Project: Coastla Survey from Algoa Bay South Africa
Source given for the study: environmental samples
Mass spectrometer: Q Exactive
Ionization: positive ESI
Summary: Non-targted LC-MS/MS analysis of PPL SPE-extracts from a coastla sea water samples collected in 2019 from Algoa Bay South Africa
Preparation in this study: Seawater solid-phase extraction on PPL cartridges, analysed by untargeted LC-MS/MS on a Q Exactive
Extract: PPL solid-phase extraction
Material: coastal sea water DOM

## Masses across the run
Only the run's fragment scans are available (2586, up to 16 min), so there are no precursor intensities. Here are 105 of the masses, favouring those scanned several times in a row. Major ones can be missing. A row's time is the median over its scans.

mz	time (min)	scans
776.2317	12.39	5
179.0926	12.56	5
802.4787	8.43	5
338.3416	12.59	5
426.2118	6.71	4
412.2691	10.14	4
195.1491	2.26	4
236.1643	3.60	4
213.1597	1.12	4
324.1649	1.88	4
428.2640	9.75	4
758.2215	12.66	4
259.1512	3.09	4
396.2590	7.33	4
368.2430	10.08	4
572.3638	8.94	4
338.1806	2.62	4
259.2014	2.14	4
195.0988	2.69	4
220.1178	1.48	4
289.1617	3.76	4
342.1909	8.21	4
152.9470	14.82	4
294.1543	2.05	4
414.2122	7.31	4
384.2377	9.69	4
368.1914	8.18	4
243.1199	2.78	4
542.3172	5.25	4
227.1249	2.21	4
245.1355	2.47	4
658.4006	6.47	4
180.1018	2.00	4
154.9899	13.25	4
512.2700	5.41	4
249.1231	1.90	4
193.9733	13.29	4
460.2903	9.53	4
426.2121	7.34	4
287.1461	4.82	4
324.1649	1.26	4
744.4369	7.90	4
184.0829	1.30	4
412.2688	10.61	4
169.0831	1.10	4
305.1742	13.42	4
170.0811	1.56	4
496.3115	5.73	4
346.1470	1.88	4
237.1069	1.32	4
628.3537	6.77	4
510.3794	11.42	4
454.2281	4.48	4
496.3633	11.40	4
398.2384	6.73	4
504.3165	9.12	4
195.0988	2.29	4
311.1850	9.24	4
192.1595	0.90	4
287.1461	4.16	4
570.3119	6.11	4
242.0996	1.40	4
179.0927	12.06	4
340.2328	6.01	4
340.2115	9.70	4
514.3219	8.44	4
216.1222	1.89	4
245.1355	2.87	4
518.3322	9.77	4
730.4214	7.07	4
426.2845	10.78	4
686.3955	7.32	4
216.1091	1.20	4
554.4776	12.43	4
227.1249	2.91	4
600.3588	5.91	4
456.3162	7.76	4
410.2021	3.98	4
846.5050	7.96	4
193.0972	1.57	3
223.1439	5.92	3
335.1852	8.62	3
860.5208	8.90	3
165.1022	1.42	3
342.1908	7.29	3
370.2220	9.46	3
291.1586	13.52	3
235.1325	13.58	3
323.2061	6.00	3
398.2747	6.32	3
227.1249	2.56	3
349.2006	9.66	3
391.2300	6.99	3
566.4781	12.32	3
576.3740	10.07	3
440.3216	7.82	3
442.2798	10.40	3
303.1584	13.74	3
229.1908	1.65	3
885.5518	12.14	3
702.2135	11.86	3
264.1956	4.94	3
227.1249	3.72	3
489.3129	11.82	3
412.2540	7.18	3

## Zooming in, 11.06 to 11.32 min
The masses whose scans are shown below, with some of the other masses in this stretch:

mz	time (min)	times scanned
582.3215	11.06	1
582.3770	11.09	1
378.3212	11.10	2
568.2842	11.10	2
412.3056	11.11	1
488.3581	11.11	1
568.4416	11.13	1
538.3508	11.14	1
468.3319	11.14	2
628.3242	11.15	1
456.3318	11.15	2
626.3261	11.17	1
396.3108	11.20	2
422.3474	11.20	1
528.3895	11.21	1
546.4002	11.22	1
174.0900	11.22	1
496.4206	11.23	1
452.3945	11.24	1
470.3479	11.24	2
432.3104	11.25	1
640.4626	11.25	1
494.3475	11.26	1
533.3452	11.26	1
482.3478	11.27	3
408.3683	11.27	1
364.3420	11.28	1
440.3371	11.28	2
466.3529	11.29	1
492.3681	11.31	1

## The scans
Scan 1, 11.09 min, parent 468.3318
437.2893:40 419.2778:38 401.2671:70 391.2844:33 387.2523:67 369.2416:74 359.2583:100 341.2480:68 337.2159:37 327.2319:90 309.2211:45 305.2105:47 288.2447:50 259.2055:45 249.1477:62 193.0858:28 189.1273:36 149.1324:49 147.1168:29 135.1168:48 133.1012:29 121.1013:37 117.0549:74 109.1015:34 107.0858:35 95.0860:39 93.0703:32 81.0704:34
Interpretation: C26H46NO6+; most likely C26H42O6 as [M+NH4]+. No structure assigned.
Peak formulas, by exact mass:
- 437.2893 C25H41O6+ (CH5N lost)
- 391.2844 C24H39O4+ (C2H7NO2 lost)
- 359.2583 C23H35O3+
- 341.2480 C23H33O2+
- 337.2159 C23H29O2+
- 288.2447 C20H32O+•
- 259.2055 C18H27O+
- 193.0858 C11H13O3+
- 189.1273 C13H17O+
- 149.1324 C11H17+
- 147.1168 C11H15+
- 135.1168 C10H15+
- 133.1012 C10H13+
- 121.1013 C9H13+
- 117.0549 C5H9O3+
- 109.1015 C8H13+
- 107.0858 C8H11+
- 95.0860 C7H11+
- 93.0703 C7H9+
- 81.0704 C6H9+

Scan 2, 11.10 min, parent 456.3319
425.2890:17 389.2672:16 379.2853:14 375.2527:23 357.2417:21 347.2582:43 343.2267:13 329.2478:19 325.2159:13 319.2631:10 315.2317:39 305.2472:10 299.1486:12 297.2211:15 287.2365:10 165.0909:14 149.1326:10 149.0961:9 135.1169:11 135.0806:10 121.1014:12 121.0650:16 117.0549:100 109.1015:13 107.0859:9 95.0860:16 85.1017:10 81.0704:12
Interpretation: C25H46NO6+; most likely C25H42O6 as [M+NH4]+. No structure assigned.
Peak formulas, by exact mass:
- 379.2853 C23H39O4+ (C2H7NO2 lost)
- 375.2527 C23H35O4+
- 347.2582 C22H35O3+
- 343.2267 C22H31O3+
- 329.2478 C22H33O2+
- 325.2159 C22H29O2+
- 319.2631 C21H35O2+
- 305.2472 C20H33O2+
- 299.1486 C15H23O6+
- 165.0909 C10H13O2+
- 149.1326 C11H17+
- 149.0961 C10H13O+
- 135.1169 C10H15+
- 135.0806 C9H11O+
- 121.1014 C9H13+
- 121.0650 C8H9O+
- 117.0549 C5H9O3+
- 109.1015 C8H13+
- 107.0859 C8H11+
- 95.0860 C7H11+
- 85.1017 C6H13+
- 81.0704 C6H9+

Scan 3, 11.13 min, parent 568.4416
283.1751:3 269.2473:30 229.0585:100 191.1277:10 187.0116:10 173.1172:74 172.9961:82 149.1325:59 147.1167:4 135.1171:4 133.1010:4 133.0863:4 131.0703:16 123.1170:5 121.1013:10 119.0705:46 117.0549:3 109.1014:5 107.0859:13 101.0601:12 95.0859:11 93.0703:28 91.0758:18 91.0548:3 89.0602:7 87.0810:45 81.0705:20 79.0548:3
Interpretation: Low-mass fragments fit 173.1172 C9H17O3+, 149.1325 C11H17+, 131.0703 C6H11O3+, 121.1013 C9H13+, 119.0705 C5H11O3+, 107.0859 C8H11+, 101.0601 C5H9O2+, 95.0859 C7H11+, 93.0703 C7H9+, 91.0758 C4H11O2+, 89.0602 C4H9O2+, 87.0810 C5H11O+. No formula scored well. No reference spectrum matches.

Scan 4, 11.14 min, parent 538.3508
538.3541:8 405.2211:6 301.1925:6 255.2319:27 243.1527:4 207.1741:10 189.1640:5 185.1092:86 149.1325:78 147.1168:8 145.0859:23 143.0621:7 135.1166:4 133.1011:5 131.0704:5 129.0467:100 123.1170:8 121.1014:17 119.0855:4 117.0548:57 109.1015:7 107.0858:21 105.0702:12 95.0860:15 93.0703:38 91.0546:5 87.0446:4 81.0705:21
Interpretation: Ion formula probably C33H48NO5+. Another ion of the same compound would help confirm this.
Peak formulas, by exact mass:
- 538.3541 C33H48NO5+ (precursor)
- 255.2319 C16H31O2+
- 207.1741 C14H23O+
- 189.1640 C14H21+
- 149.1325 C11H17+
- 147.1168 C11H15+
- 145.0859 C7H13O3+
- 135.1166 C10H15+
- 133.1011 C10H13+
- 131.0704 C6H11O3+
- 123.1170 C9H15+
- 121.1014 C9H13+
- 119.0855 C9H11+
- 117.0548 C5H9O3+
- 109.1015 C8H13+
- 107.0858 C8H11+
- 105.0702 C8H9+
- 95.0860 C7H11+
- 93.0703 C7H9+
- 91.0546 C7H7+
- 87.0446 C4H7O2+
- 81.0705 C6H9+

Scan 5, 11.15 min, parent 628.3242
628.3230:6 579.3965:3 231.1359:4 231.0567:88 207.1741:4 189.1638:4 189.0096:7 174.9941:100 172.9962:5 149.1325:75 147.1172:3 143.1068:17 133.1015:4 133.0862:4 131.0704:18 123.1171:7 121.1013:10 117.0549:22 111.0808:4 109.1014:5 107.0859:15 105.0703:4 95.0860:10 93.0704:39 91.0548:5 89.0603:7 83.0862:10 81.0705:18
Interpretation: Tentative formulas, best first: C31H51NO10P+, score 0.66. The first would be C31H50NO10P as [M+H]+. If C31H51NO10P+: fragment formulas: 149.1325 C11H17+, 143.1068 C8H15O2+, 133.1015 C10H13+, 133.0862 C6H13O3+, 131.0704 C6H11O3+, 123.1171 C9H15+, 121.1013 C9H13+, 117.0549 C5H9O3+, 111.0808 C7H11O+, 109.1014 C8H13+, 107.0859 C8H11+, 95.0860 C7H11+, 93.0704 C7H9+, 91.0548 C7H7+, 89.0603 C4H9O2+, 83.0862 C6H11+, 81.0705 C6H9+. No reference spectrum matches.

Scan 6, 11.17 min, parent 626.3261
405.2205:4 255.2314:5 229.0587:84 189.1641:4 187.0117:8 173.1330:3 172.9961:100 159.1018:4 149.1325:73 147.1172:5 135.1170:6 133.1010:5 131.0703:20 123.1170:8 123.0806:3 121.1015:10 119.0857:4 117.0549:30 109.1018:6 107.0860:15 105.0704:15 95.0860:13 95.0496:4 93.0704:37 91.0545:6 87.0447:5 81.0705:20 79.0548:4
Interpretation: Low-mass fragments fit 149.1325 C11H17+, 147.1172 C11H15+, 135.1170 C10H15+, 133.1010 C10H13+, 131.0703 C6H11O3+, 123.1170 C9H15+, 121.1015 C9H13+, 117.0549 C5H9O3+, 109.1018 C8H13+, 107.0860 C8H11+, 105.0704 C8H9+, 95.0860 C7H11+, 93.0704 C7H9+, 91.0545 C7H7+. No formula scored well. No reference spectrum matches.

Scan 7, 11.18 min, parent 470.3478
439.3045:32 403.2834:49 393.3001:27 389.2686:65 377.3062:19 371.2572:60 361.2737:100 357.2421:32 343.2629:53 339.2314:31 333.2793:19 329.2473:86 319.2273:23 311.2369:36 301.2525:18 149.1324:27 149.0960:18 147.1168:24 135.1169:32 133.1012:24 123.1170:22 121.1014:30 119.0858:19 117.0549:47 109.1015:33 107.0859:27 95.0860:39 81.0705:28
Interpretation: Ion formula probably C26H48NO6+. Another ion of the same compound would help confirm this.
Peak formulas, by exact mass:
- 393.3001 C24H41O4+ (C2H7NO2 lost)
- 389.2686 C24H37O4+
- 377.3062 C24H41O3+ (C2H7NO3 lost)
- 361.2737 C23H37O3+
- 357.2421 C23H33O3+
- 343.2629 C23H35O2+
- 339.2314 C23H31O2+
- 333.2793 C22H37O2+
- 149.1324 C11H17+
- 149.0960 C10H13O+
- 147.1168 C11H15+
- 135.1169 C10H15+
- 133.1012 C10H13+
- 123.1170 C9H15+
- 121.1014 C9H13+
- 119.0858 C9H11+
- 117.0549 C5H9O3+
- 109.1015 C8H13+
- 107.0859 C8H11+
- 95.0860 C7H11+
- 81.0705 C6H9+

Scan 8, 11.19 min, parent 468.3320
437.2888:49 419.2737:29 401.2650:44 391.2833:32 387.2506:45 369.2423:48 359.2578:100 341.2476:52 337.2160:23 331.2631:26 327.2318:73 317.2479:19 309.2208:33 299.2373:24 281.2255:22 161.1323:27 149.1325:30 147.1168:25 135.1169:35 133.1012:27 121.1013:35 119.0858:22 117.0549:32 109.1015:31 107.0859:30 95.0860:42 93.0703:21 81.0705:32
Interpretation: C26H46NO6+; most likely C26H42O6 as [M+NH4]+. No structure assigned.
Peak formulas, by exact mass:
- 369.2423 C24H33O3+
- 359.2578 C23H35O3+
- 341.2476 C23H33O2+
- 337.2160 C23H29O2+
- 331.2631 C22H35O2+
- 317.2479 C21H33O2+
- 161.1323 C12H17+
- 149.1325 C11H17+
- 147.1168 C11H15+
- 135.1169 C10H15+
- 133.1012 C10H13+
- 121.1013 C9H13+
- 119.0858 C9H11+
- 117.0549 C5H9O3+
- 109.1015 C8H13+
- 107.0859 C8H11+
- 95.0860 C7H11+
- 93.0703 C7H9+
- 81.0705 C6H9+

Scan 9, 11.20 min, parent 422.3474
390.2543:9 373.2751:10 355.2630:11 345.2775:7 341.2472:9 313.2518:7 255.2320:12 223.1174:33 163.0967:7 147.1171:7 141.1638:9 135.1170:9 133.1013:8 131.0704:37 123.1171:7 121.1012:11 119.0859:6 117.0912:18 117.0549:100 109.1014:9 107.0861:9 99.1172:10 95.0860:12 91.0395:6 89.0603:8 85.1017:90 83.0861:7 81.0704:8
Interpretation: C22H48NO6+; most likely C22H44O6 as [M+NH4]+. No structure assigned.
Possible structures for C22H44O6 [M+NH4]+ (probability):
- methyl 2-[2-[2-(2-tridecoxyethoxy)ethoxy]ethoxy]acetate, CCCCCCCCCCCCCOCCOCCOCCOCC(=O)OC, p=0.28
- none of these, p=0.72
Peak formulas, by exact mass:
- 223.1174 C9H19O6+
- 163.0967 C7H15O4+
- 147.1171 C11H15+
- 141.1638 C10H21+
- 135.1170 C10H15+
- 133.1013 C10H13+
- 131.0704 C6H11O3+
- 123.1171 C9H15+
- 121.1012 C9H13+
- 119.0859 C9H11+
- 117.0912 C6H13O2+
- 117.0549 C5H9O3+
- 109.1014 C8H13+
- 107.0861 C8H11+
- 99.1172 C7H15+
- 95.0860 C7H11+
- 91.0395 C3H7O3+
- 85.1017 C6H13+
- 83.0861 C6H11+
- 81.0704 C6H9+

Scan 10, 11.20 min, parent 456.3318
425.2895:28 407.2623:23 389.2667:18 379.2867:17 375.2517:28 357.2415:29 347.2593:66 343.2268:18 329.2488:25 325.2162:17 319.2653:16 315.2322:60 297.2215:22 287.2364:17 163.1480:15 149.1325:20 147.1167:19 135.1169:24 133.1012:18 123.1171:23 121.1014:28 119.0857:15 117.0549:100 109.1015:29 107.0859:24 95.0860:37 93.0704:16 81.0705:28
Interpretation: C25H46NO6+; most likely C25H42O6 as [M+NH4]+. No structure assigned.
Peak formulas, by exact mass:
- 425.2895 C24H41O6+ (CH5N lost)
- 347.2593 C22H35O3+
- 343.2268 C22H31O3+
- 329.2488 C22H33O2+
- 325.2162 C22H29O2+
- 163.1480 C12H19+
- 149.1325 C11H17+
- 147.1167 C11H15+
- 135.1169 C10H15+
- 133.1012 C10H13+
- 123.1171 C9H15+
- 121.1014 C9H13+
- 119.0857 C9H11+
- 117.0549 C5H9O3+
- 109.1015 C8H13+
- 107.0859 C8H11+
- 95.0860 C7H11+
- 93.0704 C7H9+
- 81.0705 C6H9+

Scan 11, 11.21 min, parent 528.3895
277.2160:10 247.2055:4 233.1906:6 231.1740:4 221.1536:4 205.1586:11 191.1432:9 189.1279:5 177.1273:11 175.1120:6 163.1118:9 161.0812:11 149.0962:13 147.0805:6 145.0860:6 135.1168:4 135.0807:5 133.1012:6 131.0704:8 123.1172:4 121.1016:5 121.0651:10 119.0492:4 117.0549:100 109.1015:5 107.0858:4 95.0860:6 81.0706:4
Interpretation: C29H54NO7+; most likely C29H50O7 as [M+NH4]+. No structure assigned.
Peak formulas, by exact mass:
- 277.2160 C18H29O2+
- 233.1906 C16H25O+
- 231.1740 C16H23O+
- 221.1536 C14H21O2+
- 205.1586 C14H21O+
- 191.1432 C13H19O+
- 189.1279 C13H17O+
- 177.1273 C12H17O+
- 175.1120 C12H15O+
- 163.1118 C11H15O+
- 161.0812 C7H13O4+
- 149.0962 C10H13O+
- 147.0805 C10H11O+
- 145.0860 C7H13O3+
- 135.0807 C9H11O+
- 133.1012 C10H13+
- 131.0704 C6H11O3+
- 121.1016 C9H13+
- 121.0651 C8H9O+
- 117.0549 C5H9O3+
- 109.1015 C8H13+
- 107.0858 C8H11+
- 95.0860 C7H11+

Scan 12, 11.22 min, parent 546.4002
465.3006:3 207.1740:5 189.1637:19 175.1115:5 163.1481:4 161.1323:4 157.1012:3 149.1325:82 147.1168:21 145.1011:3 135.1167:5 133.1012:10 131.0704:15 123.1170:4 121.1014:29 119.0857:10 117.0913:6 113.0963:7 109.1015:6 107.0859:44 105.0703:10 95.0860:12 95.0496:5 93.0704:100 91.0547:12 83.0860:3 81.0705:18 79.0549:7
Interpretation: Ion formula probably C29H56NO8+.
Peak formulas, by exact mass:
- 207.1740 C14H23O+
- 189.1637 C14H21+
- 175.1115 C12H15O+
- 161.1323 C12H17+
- 149.1325 C11H17+
- 147.1168 C11H15+
- 135.1167 C10H15+
- 133.1012 C10H13+
- 131.0704 C6H11O3+
- 121.1014 C9H13+
- 119.0857 C9H11+
- 117.0913 C6H13O2+
- 113.0963 C7H13O+
- 109.1015 C8H13+
- 107.0859 C8H11+
- 105.0703 C8H9+
- 95.0860 C7H11+
- 95.0496 C6H7O+
- 93.0704 C7H9+
- 91.0547 C7H7+
- 81.0705 C6H9+
- 79.0549 C6H7+

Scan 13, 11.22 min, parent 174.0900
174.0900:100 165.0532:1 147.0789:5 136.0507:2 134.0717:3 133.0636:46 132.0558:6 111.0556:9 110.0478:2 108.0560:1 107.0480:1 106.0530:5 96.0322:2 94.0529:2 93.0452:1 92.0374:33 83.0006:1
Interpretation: Precursor loses HCN to 147.0789. Low-mass fragments fit 134.0717 C7H8N3+, 132.0558 C7H6N3+. No formula scored well. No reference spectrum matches.

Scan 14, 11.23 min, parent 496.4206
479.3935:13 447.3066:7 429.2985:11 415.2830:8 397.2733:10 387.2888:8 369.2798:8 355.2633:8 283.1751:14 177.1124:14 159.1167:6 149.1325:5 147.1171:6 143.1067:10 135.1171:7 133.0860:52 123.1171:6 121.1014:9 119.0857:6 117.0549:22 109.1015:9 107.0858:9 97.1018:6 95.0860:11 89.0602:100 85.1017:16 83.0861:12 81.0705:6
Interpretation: Ion formula probably C26H58NO7+.
Possible structures for C26H54O7 [M+NH4]+ (probability):
- 3,6,9,12,15,18-Hexaoxadotriacontan-1-ol, CCCCCCCCCCCCCCOCCOCCOCCOCCOCCOCCO, p=0.20
- none of these, p=0.80
Peak formulas, by exact mass:
- 479.3935 C26H55O7+ (NH3 lost)
- 283.1751 C12H27O7+
- 159.1167 C12H15+
- 149.1325 C11H17+
- 147.1171 C11H15+
- 143.1067 C8H15O2+
- 135.1171 C10H15+
- 123.1171 C9H15+
- 121.1014 C9H13+
- 119.0857 C9H11+
- 117.0549 C5H9O3+
- 109.1015 C8H13+
- 107.0858 C8H11+
- 97.1018 C7H13+
- 95.0860 C7H11+
- 85.1017 C6H13+
- 83.0861 C6H11+
- 81.0705 C6H9+

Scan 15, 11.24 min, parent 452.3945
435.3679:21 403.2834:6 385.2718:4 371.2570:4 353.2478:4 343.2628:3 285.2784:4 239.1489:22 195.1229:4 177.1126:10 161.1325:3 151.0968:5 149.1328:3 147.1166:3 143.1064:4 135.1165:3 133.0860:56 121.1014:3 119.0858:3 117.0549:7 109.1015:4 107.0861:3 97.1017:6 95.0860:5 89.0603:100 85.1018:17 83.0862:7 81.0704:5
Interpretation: C24H54NO6+; most likely C24H50O6 as [M+NH4]+. No structure assigned. Class: Organooxygen compounds.
Possible structures for C24H50O6 [M+NH4]+ (probability):
- CCCCCCCCCCCCCCOCCOCCOCCOCCOCCO, p=0.52
- none of these, p=0.48
Peak formulas, by exact mass:
- 435.3679 C24H51O6+ (NH3 lost)
- 239.1489 C10H23O6+
- 195.1229 C8H19O5+
- 151.0968 C6H15O4+
- 143.1064 C8H15O2+
- 117.0549 C5H9O3+
- 97.1017 C7H13+
- 95.0860 C7H11+
- 85.1018 C6H13+
- 83.0862 C6H11+
- 81.0704 C6H9+

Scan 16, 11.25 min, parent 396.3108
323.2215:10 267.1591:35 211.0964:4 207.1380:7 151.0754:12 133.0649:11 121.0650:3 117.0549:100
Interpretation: Ion formula C23H42NO4+; adduct and structure open. Class: Benzene and substituted derivatives.
Peak formulas, by exact mass:
- 323.2215 C19H31O4+ (C4H11N lost)
- 267.1591 C15H23O4+
- 211.0964 C11H15O4+
- 207.1380 C13H19O2+
- 151.0754 C9H11O2+
- 133.0649 C9H9O+
- 117.0549 C5H9O3+

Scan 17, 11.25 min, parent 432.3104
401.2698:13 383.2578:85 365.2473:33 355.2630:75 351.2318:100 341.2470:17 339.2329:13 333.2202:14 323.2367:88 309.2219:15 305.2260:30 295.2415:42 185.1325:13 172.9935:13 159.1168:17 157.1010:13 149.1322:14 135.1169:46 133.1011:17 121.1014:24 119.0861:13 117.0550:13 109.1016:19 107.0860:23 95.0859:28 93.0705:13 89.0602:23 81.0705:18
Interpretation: C26H42NO4+; most likely C26H38O4 as [M+NH4]+. No structure assigned.
Peak formulas, by exact mass:
- 401.2698 C25H37O4+ (CH5N lost)
- 383.2578 C25H35O3+
- 365.2473 C25H33O2+
- 355.2630 C24H35O2+ (C2H7NO2 lost)
- 351.2318 C24H31O2+
- 341.2470 C23H33O2+ (C3H9NO2 lost)
- 339.2329 C23H31O2+
- 323.2367 C23H31O+
- 305.2260 C23H29+
- 295.2415 C22H31+
- 185.1325 C14H17+
- 159.1168 C12H15+
- 157.1010 C12H13+
- 149.1322 C11H17+
- 135.1169 C10H15+
- 133.1011 C10H13+
- 121.1014 C9H13+
- 119.0861 C9H11+
- 117.0550 C5H9O3+
- 109.1016 C8H13+
- 107.0860 C8H11+
- 95.0859 C7H11+
- 93.0705 C7H9+
- 81.0705 C6H9+

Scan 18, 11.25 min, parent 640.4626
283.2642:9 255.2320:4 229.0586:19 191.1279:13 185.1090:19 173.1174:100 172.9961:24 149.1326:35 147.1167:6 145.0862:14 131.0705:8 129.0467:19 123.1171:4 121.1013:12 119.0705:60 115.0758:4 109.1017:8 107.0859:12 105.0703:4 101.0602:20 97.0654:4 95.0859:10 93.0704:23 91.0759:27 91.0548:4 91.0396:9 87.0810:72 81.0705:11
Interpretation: Low-mass fragments fit 173.1174 C9H17O3+, 149.1326 C11H17+, 147.1167 C11H15+, 145.0862 C7H13O3+, 131.0705 C6H11O3+, 121.1013 C9H13+, 119.0705 C5H11O3+, 109.1017 C8H13+, 107.0859 C8H11+, 101.0602 C5H9O2+, 95.0859 C7H11+, 93.0704 C7H9+, 91.0759 C4H11O2+, 91.0396 C3H7O3+. No formula scored well. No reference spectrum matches.

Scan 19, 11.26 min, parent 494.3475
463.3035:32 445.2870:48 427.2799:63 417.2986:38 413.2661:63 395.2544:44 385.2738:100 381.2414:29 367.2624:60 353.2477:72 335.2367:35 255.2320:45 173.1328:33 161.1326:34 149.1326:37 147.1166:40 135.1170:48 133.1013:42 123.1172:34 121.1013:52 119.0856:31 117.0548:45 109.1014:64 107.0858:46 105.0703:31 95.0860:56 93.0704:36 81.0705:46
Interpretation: Ion formula probably C28H48NO6+.
Peak formulas, by exact mass:
- 385.2738 C25H37O3+
- 255.2320 C16H31O2+
- 173.1328 C13H17+
- 161.1326 C12H17+
- 149.1326 C11H17+
- 147.1166 C11H15+
- 135.1170 C10H15+
- 133.1013 C10H13+
- 123.1172 C9H15+
- 121.1013 C9H13+
- 119.0856 C9H11+
- 117.0548 C5H9O3+
- 109.1014 C8H13+
- 107.0858 C8H11+
- 105.0703 C8H9+
- 95.0860 C7H11+
- 93.0704 C7H9+
- 81.0705 C6H9+

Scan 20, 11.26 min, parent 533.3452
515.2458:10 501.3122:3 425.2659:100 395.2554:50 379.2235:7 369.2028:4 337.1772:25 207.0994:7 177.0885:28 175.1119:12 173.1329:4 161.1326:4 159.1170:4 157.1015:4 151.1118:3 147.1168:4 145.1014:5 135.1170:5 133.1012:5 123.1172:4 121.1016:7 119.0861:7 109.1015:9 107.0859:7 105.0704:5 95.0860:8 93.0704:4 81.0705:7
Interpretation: Elutes with scan 11, and together they fit one molecule, C29H50O7, as [M+NH4]+ there and [M+Na]+ here. So this ion is probably C29H50NaO7+.

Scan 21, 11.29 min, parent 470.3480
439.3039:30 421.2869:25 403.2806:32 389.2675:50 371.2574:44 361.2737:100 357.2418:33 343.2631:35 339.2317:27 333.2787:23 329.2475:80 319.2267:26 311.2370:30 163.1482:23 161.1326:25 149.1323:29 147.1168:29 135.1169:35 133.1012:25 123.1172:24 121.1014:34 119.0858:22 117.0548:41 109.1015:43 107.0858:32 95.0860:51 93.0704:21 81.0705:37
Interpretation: Ion formula probably C26H48NO6+. The call may need more than this one scan.
Peak formulas, by exact mass:
- 361.2737 C23H37O3+
- 343.2631 C23H35O2+
- 339.2317 C23H31O2+
- 333.2787 C22H37O2+
- 163.1482 C12H19+
- 161.1326 C12H17+
- 149.1323 C11H17+
- 147.1168 C11H15+
- 135.1169 C10H15+
- 133.1012 C10H13+
- 123.1172 C9H15+
- 121.1014 C9H13+
- 119.0858 C9H11+
- 117.0548 C5H9O3+
- 109.1015 C8H13+
- 107.0858 C8H11+
- 95.0860 C7H11+
- 93.0704 C7H9+
- 81.0705 C6H9+

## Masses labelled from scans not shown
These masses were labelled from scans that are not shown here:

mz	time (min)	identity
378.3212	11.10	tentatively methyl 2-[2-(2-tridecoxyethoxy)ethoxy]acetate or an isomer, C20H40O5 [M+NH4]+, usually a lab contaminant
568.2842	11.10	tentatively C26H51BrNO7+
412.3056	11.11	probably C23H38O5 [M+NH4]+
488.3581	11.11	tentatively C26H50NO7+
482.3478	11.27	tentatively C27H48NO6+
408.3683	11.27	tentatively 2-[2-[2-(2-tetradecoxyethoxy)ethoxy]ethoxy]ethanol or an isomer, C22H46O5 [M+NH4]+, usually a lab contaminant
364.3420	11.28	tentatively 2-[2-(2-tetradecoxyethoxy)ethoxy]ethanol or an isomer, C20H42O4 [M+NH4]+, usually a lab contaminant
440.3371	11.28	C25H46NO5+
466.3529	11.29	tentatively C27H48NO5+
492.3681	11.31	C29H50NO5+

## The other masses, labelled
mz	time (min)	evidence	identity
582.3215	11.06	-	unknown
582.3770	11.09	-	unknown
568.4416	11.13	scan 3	unknown
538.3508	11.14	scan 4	tentatively C33H48NO5+
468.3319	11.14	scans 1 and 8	probably C26H42O6 [M+NH4]+
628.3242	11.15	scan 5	unknown
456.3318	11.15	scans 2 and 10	probably C25H42O6 [M+NH4]+
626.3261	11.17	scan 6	unknown
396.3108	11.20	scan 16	C23H42NO4+
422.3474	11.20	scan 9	probably C22H44O6 [M+NH4]+
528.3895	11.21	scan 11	probably C29H50O7 [M+NH4]+
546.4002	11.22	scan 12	tentatively C29H56NO8+
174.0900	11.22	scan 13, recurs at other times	unknown (perhaps background, or a peak's tail)
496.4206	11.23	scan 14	tentatively C26H58NO7+
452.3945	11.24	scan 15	probably C24H50O6 [M+NH4]+
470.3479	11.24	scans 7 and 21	tentatively C26H48NO6+
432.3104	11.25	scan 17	probably C26H38O4 [M+NH4]+
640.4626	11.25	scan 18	unknown
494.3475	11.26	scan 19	tentatively C28H48NO6+
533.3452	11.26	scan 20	tentatively C29H50NaO7+